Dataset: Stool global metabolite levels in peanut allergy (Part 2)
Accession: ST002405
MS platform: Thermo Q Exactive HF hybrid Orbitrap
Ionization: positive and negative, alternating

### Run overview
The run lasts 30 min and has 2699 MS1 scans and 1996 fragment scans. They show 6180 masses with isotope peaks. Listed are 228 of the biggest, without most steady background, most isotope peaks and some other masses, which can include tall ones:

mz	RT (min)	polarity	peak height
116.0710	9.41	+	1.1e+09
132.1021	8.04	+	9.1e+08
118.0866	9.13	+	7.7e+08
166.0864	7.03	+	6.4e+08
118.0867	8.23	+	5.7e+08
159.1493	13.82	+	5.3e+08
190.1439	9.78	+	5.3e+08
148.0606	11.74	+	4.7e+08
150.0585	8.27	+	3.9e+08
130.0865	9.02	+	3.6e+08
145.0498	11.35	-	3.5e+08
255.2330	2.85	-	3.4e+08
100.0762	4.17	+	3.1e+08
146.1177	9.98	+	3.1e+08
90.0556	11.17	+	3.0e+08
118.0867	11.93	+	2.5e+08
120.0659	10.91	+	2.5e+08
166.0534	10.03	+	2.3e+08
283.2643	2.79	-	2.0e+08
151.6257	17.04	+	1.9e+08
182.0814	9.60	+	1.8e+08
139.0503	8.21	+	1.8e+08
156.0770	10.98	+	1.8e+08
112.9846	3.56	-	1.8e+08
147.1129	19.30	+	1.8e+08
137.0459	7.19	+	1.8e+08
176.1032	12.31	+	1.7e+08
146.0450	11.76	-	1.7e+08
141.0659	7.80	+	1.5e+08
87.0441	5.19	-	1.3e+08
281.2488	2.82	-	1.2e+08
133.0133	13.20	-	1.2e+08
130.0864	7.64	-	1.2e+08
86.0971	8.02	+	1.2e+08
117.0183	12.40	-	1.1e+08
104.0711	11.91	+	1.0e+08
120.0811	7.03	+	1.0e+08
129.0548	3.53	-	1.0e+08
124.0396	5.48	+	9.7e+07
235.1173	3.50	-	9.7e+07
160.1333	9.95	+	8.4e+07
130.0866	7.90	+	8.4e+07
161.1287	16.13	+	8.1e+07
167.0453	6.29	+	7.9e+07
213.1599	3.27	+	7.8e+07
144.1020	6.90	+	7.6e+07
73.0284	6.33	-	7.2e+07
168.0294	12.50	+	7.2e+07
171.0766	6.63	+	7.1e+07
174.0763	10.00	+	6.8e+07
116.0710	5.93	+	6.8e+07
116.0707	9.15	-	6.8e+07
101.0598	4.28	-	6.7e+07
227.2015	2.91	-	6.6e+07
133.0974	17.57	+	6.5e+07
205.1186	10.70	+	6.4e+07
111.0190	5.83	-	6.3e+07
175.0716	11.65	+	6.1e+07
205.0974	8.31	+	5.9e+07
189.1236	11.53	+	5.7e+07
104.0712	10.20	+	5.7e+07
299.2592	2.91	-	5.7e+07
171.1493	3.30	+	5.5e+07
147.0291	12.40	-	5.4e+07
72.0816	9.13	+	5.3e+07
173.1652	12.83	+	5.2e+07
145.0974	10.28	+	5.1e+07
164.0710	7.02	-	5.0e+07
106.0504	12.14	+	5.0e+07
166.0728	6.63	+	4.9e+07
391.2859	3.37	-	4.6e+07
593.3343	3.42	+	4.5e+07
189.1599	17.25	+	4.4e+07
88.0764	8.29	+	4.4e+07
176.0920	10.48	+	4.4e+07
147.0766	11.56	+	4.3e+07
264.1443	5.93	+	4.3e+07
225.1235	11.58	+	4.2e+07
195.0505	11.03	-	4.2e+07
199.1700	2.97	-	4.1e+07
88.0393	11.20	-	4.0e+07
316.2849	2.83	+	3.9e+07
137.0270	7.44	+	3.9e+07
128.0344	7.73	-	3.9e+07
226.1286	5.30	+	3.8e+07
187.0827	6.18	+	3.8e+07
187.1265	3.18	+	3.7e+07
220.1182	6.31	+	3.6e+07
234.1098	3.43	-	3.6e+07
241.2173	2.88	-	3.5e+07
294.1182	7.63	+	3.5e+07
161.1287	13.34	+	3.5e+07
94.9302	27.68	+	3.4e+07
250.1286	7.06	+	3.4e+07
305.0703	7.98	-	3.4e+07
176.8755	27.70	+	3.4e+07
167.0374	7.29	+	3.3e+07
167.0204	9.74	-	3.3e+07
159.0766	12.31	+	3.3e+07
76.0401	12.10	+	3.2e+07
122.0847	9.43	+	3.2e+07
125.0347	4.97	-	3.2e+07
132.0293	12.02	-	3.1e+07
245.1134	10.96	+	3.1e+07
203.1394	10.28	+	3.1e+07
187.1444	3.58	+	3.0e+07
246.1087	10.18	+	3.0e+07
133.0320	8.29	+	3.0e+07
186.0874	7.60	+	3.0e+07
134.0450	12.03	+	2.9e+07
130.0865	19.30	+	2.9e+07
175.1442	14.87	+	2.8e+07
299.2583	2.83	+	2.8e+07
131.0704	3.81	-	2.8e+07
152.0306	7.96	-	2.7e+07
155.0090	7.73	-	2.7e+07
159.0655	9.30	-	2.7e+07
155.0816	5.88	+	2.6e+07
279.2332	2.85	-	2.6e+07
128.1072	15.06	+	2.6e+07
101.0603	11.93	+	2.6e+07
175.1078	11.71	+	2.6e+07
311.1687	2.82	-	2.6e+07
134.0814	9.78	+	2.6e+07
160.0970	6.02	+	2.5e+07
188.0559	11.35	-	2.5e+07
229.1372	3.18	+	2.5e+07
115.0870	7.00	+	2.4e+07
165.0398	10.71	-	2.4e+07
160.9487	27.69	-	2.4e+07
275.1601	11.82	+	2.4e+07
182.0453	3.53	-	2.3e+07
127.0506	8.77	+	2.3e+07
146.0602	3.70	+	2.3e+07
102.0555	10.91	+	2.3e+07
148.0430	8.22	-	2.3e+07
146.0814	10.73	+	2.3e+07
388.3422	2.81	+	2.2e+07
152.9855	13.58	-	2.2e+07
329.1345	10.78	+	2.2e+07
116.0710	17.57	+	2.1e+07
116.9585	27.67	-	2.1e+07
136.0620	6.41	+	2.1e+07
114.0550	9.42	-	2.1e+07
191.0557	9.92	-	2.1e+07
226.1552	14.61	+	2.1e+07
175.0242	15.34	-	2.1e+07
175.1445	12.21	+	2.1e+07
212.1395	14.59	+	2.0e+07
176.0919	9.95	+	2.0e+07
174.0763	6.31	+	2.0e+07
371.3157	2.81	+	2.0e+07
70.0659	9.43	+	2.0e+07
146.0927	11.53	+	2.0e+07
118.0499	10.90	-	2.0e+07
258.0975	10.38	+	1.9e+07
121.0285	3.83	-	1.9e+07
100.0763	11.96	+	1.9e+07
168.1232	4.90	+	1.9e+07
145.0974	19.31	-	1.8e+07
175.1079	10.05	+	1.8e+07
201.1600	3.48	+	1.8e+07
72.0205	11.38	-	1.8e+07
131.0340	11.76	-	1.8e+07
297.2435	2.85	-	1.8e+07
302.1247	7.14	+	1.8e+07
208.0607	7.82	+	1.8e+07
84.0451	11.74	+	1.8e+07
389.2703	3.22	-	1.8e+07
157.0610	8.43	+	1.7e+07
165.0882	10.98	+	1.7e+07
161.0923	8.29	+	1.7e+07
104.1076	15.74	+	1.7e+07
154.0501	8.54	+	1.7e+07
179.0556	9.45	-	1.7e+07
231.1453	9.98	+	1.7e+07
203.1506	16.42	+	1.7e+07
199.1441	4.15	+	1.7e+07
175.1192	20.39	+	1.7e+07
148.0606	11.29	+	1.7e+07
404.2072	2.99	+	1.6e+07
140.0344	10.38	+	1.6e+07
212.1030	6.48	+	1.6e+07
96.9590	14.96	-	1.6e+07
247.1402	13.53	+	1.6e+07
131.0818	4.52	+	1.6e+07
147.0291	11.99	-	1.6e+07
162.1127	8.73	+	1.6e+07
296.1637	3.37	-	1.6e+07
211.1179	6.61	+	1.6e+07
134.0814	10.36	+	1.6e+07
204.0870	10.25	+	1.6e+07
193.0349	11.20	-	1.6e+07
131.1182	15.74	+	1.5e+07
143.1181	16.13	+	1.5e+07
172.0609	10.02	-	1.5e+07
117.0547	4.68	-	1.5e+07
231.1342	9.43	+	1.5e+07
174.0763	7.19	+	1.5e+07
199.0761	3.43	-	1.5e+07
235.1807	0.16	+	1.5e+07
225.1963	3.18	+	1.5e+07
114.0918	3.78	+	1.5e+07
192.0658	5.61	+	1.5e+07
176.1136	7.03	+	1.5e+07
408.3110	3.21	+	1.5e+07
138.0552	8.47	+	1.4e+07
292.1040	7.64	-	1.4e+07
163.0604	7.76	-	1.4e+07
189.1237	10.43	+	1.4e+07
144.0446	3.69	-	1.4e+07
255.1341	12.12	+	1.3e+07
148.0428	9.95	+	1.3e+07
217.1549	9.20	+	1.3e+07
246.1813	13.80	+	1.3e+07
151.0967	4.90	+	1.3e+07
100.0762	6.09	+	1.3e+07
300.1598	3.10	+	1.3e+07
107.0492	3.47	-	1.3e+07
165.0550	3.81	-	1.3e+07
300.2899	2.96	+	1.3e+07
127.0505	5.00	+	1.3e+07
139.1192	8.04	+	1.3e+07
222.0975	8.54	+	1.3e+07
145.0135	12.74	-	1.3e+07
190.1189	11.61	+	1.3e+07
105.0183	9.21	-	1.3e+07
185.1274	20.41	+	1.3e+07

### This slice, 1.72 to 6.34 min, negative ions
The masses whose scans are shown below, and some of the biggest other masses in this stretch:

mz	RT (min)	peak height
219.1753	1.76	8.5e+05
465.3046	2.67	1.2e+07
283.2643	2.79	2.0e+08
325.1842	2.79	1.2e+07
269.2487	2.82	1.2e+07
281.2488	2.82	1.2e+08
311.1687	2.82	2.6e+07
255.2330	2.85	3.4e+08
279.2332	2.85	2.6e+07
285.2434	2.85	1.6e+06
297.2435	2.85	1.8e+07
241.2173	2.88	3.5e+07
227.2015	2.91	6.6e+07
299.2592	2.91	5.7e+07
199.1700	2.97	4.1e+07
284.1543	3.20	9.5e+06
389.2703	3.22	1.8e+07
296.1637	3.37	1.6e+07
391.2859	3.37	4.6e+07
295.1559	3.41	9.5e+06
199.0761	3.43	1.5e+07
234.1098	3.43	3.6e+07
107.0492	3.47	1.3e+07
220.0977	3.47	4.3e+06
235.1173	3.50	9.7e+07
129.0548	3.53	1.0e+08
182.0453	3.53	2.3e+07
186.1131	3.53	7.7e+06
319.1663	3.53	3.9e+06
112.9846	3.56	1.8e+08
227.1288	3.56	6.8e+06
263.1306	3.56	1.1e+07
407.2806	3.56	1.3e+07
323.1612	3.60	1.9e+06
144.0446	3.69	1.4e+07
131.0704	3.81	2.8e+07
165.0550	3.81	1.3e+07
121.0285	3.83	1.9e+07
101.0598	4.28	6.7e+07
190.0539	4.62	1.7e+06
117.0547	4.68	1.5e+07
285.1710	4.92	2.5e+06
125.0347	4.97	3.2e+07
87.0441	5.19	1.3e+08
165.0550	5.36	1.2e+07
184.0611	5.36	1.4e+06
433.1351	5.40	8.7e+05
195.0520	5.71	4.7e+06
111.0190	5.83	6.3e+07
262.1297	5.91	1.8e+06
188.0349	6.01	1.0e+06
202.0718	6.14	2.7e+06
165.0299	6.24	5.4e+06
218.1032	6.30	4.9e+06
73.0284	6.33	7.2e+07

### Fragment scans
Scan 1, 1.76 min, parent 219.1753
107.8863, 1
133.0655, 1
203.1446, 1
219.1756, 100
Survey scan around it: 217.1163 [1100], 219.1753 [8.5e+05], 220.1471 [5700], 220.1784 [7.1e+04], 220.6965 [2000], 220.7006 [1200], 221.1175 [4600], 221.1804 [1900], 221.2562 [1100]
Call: Peaks explained: 203.1446 C14H19O-, 133.0655 C9H9O-. Ion C15H23O-, likely [M-H]- of C15H24O; structure open.

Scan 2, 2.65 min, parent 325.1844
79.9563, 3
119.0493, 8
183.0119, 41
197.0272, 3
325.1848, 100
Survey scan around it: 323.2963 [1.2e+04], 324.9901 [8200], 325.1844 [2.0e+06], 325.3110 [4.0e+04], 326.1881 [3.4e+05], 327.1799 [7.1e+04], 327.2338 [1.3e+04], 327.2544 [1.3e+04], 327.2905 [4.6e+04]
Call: Fragment formulas: 197.0272 C9H9O3S-, 183.0119 C8H7O3S-. Ion C18H29O3S-, likely [M-H]- of C18H30O3S; structure open. Likely class: Benzene and substituted derivatives.
Candidates for C18H30O3S [M-H]-, with the chance of each:
- 4-dodecan-3-ylbenzenesulfonic acid, CCCCCCCCCC(CC)c1ccc(S(=O)(=O)O)cc1, p=22%
- 4-dodecan-4-ylbenzenesulfonic acid, CCCCCCCCC(CCC)c1ccc(S(=O)(=O)O)cc1, p=7%
- other, p=71%

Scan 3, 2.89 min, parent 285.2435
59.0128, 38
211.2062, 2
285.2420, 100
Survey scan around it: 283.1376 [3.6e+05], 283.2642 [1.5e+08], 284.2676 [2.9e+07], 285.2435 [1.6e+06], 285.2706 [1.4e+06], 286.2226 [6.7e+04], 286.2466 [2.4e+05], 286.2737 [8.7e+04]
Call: Best ion formula, uncertain: C17H33O3-.

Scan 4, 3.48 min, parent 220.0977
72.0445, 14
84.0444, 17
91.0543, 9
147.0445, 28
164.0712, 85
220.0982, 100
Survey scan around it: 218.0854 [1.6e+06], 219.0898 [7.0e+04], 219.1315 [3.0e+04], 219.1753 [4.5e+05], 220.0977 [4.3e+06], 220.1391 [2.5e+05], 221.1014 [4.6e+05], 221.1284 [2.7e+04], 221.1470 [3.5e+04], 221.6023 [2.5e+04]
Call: Peaks explained: 164.0712 C9H10NO2-, 147.0445 C9H7O2-. 3-phenyl-2-(propanoylamino)propanoic acid, CCC(=O)NC(Cc1ccccc1)C(=O)O; C12H15NO3, [M-H]-. No standard was run. Likely class: Carboxylic acids and derivatives.
Candidates for C12H15NO3 [M-H]-, with the chance of each:
- 3-phenyl-2-(propanoylamino)propanoic acid, CCC(=O)NC(Cc1ccccc1)C(=O)O, p=93%
- other, p=7%

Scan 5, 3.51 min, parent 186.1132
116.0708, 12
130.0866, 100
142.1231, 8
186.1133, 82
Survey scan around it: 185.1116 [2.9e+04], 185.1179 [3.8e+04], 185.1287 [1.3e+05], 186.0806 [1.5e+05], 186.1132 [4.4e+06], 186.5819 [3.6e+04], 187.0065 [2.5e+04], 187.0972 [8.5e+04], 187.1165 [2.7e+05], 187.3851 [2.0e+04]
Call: Fragment formulas: 142.1231 C8H16NO-, 130.0866 C6H12NO2-. Ion C9H16NO3-, likely [M-H]- of C9H17NO3; structure open. Likely class: Carboxylic acids and derivatives.

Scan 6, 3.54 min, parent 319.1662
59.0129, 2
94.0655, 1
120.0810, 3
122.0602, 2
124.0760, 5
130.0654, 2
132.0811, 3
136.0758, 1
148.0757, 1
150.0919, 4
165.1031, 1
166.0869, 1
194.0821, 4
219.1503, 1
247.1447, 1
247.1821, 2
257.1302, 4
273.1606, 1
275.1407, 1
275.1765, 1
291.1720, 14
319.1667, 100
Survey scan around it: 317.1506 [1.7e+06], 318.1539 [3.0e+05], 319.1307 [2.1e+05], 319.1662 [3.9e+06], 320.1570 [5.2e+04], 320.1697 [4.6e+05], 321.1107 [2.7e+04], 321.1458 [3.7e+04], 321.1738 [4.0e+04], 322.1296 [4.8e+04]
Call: Peaks explained: 291.1720 C16H23N2O3-, 257.1302 C15H17N2O2-, 194.0821 C10H12NO3-, 150.0919 C9H12NO-. Composition C17H23N2O4-; not identified further.

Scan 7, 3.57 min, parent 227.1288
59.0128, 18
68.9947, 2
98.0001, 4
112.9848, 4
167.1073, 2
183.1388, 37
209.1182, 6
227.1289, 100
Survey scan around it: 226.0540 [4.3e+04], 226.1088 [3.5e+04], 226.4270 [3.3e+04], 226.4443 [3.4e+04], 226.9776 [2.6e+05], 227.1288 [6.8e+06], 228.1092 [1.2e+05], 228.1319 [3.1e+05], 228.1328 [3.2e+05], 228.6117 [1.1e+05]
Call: Assigned ions: 209.1182 C12H17O3-, 183.1388 C11H19O2-, 167.1073 C10H15O2-. Ion C12H19O4-, likely [M-H]- of C12H20O4; structure open.

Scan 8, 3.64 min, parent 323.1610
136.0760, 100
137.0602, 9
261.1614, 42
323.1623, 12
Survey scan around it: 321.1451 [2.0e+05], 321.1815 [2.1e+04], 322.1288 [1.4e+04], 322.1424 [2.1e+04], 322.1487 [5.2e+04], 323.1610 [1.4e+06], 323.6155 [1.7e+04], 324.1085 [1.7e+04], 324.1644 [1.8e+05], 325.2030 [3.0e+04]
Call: Fragment formulas: 261.1614 C15H21N2O2-, 137.0602 C8H9O2-, 136.0760 C8H10NO-. Ion C16H23N2O5-, likely [M-H]- of C16H24N2O5; structure open.

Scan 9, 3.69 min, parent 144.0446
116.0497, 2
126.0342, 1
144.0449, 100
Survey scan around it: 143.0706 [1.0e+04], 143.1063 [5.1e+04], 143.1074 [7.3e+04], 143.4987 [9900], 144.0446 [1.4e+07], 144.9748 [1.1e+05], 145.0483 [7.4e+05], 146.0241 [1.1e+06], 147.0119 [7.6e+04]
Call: Precursor loses H2O to 126.0342, CO to 116.0497. Composition C9H6NO-; not identified further. This scan alone may not settle the call.

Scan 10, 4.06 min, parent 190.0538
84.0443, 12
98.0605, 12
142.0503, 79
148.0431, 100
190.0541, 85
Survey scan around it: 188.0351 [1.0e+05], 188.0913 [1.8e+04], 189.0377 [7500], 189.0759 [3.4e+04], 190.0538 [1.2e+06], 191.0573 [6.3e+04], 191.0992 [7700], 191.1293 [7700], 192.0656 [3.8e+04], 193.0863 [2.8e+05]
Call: Peaks explained: 148.0431 C5H10NO2S-, 142.0503 C6H8NO3-, 98.0605 C5H8NO-. Neutral formula C7H13NO3S ([M-H]-); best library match N-acetyl-dl-methionine, SMILES CSCCC(NC(C)=O)C(=O)O. Belongs to Organic acids and derivatives / Carboxylic acids and derivatives.

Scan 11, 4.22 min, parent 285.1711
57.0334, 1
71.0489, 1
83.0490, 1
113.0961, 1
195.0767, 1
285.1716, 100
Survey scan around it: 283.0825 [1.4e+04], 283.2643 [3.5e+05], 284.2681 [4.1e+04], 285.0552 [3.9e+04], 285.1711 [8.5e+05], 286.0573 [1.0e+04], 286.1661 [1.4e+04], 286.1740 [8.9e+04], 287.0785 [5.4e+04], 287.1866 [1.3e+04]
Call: Best ion formula, uncertain: C15H25O5-.

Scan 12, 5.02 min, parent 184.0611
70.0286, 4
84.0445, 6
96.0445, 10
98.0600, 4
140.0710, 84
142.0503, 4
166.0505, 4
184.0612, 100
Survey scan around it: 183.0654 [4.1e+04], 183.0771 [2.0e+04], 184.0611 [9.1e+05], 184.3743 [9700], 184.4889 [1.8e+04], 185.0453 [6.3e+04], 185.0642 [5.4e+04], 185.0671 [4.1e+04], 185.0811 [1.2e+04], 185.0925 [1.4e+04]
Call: Precursor loses CO2 to 140.0710. Tentative formulas, best first: C8H10NO4- 0.97. If C8H10NO4-: fragments: 166.0505 C8H8NO3-, 142.0503 C6H8NO3-, 140.0710 C7H10NO2-. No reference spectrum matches.

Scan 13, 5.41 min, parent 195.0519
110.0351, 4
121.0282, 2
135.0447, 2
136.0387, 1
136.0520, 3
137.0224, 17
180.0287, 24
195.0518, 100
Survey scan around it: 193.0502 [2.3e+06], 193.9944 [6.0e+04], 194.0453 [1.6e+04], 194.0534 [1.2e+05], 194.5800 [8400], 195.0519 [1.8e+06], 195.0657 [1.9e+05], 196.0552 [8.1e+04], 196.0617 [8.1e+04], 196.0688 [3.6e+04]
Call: Ion C7H7N4O3-, likely [M-H]- of C7H8N4O3; structure open.
Candidates for C7H8N4O3 [M-H]-, with the chance of each:
- 1,7-dimethyluric acid, Cn1c(=O)[nH]c2[nH]c(=O)n(C)c2c1=O, p=39%
- 6,8-dihydroxy-3,7-dimethylpurin-2-one, Cn1c(=O)[nH]c(=O)c2c1[nH]c(=O)n2C, p=7%
- 3-hydroxy-1,8-dimethyl-7H-purine-2,6-dione, Cc1nc2c([nH]1)c(=O)n(C)c(=O)n2O, p=5%
- 1,9-dimethyluric acid, Cn1c(=O)[nH]c2c([nH]c(=O)n2C)c1=O, p=3%
- other, p=46%

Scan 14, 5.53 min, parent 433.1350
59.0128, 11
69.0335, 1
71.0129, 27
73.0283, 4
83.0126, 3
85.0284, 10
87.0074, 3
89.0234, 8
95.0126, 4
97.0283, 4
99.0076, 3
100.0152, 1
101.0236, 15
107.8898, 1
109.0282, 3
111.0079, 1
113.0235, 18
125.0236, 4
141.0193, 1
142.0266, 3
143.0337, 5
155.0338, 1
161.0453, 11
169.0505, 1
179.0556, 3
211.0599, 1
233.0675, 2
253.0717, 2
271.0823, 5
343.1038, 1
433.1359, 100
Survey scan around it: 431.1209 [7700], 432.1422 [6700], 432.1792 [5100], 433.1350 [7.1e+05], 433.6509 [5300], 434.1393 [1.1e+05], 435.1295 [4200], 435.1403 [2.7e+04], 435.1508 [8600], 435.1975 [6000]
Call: Precursor loses C6H10O5 to 271.0823, C12H20O10 to 109.0282. Formula: undetermined. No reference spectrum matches.

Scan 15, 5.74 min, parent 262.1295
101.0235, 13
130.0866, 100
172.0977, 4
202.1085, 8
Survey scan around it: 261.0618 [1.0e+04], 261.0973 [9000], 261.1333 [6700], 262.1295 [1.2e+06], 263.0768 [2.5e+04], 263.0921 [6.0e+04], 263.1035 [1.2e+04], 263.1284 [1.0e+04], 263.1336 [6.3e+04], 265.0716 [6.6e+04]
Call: Fragments: 202.1085 C9H16NO4-, 172.0977 C8H14NO3-, 130.0866 C6H12NO2-. Ion C11H20NO6-, likely [M-H]- of C11H21NO6; structure open. Likely class: Carboxylic acids and derivatives.
Candidates for C11H21NO6 [M-H]-, with the chance of each:
- CC(C)CC(NCC(=O)C(O)C(O)CO)C(=O)O, p=17%
- CCC(C)C(NCC(=O)C(O)C(O)CO)C(=O)O, p=5%
- other, p=78%

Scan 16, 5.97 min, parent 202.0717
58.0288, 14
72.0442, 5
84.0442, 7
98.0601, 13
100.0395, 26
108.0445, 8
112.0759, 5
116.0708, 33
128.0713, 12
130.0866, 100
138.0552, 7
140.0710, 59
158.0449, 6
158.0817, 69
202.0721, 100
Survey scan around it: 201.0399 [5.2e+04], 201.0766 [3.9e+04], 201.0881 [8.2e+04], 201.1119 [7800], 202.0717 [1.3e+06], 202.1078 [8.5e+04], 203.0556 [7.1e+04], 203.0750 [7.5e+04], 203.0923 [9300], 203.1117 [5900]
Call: Precursor loses CO2 to 158.0817, C2H2O3 to 128.0713, C3H2O3 to 116.0708. Best ion formula, uncertain: C8H12NO5-. This ion alone may not settle the call.

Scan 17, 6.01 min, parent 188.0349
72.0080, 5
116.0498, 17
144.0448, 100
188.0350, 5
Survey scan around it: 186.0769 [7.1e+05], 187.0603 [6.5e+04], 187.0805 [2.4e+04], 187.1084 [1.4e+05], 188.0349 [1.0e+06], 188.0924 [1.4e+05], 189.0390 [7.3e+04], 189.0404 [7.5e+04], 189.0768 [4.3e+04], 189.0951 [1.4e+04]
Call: Precursor loses CO2 to 144.0448. Tentative formulas, best first: C10H6NO3- 0.79. Top candidate: [M-H]- of C10H7NO3. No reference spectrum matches.

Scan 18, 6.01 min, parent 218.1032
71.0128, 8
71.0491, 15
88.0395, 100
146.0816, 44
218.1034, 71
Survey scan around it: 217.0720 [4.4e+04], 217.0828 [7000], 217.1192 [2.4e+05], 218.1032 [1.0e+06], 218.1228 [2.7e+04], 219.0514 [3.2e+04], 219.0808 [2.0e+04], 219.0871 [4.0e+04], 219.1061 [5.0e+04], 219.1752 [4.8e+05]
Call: [M-H]- of pantothenic acid (C9H17NO5); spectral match. OC(=O)CCNC(=O)C(O)C(C)(C)CO. (Organic oxygen compounds / Organooxygen compounds)

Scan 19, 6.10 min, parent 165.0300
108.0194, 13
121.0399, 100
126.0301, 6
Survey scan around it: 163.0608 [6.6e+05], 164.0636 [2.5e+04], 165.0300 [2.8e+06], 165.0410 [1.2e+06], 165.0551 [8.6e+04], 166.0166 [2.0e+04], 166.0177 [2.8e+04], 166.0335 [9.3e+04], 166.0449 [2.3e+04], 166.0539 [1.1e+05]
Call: Precursor loses CO2 to 121.0399. Best ion formula, uncertain: C7H5N2O3-. This spectrum alone may not be enough to confirm it.

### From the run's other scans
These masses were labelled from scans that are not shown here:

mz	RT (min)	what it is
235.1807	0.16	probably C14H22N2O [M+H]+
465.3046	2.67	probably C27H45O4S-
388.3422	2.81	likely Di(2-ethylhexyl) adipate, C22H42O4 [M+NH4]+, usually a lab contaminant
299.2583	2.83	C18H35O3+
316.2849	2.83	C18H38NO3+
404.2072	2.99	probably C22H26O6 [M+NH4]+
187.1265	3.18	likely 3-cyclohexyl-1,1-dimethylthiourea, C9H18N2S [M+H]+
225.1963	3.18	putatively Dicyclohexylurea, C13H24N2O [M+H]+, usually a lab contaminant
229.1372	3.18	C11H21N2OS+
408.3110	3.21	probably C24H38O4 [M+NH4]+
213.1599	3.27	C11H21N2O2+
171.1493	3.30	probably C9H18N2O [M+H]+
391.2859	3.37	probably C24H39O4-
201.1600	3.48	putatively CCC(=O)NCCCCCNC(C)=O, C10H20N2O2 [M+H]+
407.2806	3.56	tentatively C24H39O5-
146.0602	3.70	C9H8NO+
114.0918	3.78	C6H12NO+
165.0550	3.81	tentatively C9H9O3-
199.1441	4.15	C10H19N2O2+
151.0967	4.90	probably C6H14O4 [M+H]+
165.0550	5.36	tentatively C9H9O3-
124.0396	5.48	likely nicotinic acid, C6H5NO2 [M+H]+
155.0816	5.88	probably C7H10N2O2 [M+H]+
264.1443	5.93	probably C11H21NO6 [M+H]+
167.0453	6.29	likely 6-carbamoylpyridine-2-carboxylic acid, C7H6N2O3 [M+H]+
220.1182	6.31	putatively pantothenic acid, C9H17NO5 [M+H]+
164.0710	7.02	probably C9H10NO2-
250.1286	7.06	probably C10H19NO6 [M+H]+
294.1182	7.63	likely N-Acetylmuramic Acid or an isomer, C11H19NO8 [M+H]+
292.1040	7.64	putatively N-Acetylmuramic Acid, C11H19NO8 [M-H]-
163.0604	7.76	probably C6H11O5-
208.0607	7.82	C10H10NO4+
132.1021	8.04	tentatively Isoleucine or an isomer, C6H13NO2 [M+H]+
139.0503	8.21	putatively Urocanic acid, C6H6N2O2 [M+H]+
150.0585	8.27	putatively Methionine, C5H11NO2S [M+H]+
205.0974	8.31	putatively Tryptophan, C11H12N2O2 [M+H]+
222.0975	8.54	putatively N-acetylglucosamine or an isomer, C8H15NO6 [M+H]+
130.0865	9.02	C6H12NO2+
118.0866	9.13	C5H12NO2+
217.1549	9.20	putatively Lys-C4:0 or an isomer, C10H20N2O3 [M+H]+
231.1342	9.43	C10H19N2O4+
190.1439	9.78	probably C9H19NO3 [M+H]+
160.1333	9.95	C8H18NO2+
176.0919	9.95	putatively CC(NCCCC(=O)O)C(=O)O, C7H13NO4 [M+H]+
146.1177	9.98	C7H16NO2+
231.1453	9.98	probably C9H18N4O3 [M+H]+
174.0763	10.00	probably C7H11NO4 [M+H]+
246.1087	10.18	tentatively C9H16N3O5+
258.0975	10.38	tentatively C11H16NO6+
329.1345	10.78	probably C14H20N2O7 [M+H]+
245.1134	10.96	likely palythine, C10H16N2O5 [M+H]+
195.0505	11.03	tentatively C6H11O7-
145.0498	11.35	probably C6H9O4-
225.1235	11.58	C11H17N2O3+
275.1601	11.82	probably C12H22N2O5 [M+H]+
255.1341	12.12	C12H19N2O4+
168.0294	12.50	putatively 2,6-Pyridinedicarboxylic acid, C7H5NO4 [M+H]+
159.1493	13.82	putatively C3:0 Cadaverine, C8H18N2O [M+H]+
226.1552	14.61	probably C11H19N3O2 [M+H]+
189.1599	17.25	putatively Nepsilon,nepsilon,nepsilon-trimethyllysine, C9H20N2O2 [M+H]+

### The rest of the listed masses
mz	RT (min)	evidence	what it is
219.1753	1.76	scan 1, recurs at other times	probably C15H24O [M-H]- (perhaps background, or a peak's tail)
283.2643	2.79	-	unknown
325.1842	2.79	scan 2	probably C18H30O3S [M-H]-
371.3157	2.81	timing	probably [M+H]+ of the molecule that gives 388.3422 (likely Di(2-ethylhexyl) adipate), usually a lab contaminant
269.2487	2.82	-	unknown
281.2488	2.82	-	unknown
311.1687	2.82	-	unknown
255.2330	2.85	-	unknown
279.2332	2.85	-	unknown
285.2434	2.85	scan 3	tentatively C17H33O3-
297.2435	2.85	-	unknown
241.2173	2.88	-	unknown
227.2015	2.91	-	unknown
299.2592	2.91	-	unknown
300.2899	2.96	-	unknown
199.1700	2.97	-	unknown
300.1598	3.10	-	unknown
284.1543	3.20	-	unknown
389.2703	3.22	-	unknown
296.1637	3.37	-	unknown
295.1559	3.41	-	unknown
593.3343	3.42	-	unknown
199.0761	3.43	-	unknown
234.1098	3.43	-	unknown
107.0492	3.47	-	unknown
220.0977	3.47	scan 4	3-phenyl-2-(propanoylamino)propanoic acid, C12H15NO3 [M-H]-
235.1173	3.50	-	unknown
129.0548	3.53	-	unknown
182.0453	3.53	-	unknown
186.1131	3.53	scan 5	probably C9H17NO3 [M-H]-
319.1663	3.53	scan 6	C17H23N2O4-
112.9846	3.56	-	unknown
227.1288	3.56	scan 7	probably C12H20O4 [M-H]-
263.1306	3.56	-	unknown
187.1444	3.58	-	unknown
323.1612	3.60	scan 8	probably C16H24N2O5 [M-H]-
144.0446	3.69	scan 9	probably C9H6NO-
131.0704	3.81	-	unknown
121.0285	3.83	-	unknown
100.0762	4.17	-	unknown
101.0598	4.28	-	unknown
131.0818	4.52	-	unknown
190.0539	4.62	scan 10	putatively N-acetyl-dl-methionine, C7H13NO3S [M-H]-
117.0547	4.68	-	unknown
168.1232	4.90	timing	probably [M+NH4]+ of the molecule that gives 151.0967 (C6H14O4)
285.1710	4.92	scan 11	tentatively C15H25O5-
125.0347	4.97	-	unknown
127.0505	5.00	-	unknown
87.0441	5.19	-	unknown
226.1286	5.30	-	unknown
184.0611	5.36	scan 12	unknown
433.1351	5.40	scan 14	unknown
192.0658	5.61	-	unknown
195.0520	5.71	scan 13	probably C7H8N4O3 [M-H]-
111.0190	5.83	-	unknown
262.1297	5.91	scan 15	probably C11H21NO6 [M-H]-
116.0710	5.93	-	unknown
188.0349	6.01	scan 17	unknown
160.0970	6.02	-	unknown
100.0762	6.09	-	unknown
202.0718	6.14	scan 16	tentatively C8H12NO5-
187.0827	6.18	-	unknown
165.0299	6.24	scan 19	tentatively C7H5N2O3-
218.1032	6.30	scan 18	putatively pantothenic acid, C9H17NO5 [M-H]-
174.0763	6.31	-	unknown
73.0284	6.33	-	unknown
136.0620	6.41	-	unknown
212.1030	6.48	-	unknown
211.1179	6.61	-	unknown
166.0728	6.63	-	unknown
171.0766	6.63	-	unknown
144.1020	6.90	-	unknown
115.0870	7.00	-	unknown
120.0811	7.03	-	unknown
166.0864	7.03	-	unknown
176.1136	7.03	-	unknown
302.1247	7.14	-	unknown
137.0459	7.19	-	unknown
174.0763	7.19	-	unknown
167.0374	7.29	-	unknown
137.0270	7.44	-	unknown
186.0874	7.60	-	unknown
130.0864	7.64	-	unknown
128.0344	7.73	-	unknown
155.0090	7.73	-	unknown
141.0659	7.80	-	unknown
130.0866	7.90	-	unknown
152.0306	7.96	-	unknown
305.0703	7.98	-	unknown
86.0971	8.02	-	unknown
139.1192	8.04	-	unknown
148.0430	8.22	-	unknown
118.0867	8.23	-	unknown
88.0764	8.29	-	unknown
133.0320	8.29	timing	probably [M+H-NH3]+ of the molecule that gives 150.0585 (putatively Methionine)
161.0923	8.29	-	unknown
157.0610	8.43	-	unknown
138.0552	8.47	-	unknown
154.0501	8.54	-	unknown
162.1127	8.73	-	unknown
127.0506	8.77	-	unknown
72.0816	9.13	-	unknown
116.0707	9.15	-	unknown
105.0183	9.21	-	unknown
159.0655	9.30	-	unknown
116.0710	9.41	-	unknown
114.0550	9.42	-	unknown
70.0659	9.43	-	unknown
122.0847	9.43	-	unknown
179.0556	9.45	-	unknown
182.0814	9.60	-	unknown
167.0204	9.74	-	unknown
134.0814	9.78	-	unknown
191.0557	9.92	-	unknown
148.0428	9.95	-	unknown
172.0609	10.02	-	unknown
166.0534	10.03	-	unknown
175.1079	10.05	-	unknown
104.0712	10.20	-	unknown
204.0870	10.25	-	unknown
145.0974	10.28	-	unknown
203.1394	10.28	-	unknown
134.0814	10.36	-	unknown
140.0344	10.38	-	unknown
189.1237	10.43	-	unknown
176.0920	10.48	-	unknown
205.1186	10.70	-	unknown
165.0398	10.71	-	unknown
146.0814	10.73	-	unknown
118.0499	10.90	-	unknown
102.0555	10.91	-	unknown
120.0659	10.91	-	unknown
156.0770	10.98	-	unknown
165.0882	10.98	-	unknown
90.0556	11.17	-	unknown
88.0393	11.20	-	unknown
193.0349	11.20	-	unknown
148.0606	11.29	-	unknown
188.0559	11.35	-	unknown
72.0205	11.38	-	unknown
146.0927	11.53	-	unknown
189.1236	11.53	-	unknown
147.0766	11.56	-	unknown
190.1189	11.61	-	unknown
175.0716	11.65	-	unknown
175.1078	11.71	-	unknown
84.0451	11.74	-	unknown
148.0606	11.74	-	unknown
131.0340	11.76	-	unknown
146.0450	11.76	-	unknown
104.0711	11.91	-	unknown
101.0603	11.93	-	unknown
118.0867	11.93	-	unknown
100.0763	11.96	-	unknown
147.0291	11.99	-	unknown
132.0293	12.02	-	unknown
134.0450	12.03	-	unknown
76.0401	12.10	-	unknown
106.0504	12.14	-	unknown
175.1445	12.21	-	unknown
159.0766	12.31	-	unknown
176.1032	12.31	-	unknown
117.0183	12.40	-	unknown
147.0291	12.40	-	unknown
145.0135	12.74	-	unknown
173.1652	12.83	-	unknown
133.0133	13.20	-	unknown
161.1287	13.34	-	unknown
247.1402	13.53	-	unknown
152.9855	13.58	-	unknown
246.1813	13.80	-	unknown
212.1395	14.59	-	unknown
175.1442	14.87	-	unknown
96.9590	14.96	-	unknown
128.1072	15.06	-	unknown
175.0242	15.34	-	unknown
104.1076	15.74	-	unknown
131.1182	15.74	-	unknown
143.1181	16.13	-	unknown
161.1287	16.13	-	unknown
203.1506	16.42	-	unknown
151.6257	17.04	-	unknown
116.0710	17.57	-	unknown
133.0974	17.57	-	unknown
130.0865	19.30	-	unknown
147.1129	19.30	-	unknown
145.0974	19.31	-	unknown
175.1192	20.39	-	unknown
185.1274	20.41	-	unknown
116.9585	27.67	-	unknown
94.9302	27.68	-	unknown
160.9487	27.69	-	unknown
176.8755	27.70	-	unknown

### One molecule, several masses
- At 2.81 min, 2 masses probably come from one molecule, likely Di(2-ethylhexyl) adipate (C22H42O4), usually a lab contaminant: 388.3422 [M+NH4]+ and 371.3157 [M+H]+.
- At 4.90 min, 2 masses probably come from one molecule, C6H14O4: 151.0967 [M+H]+ and 168.1232 [M+NH4]+.
- At 8.27 min, 2 masses probably come from one molecule, putatively Methionine (C5H11NO2S): 150.0585 [M+H]+ and 133.0320 [M+H-NH3]+.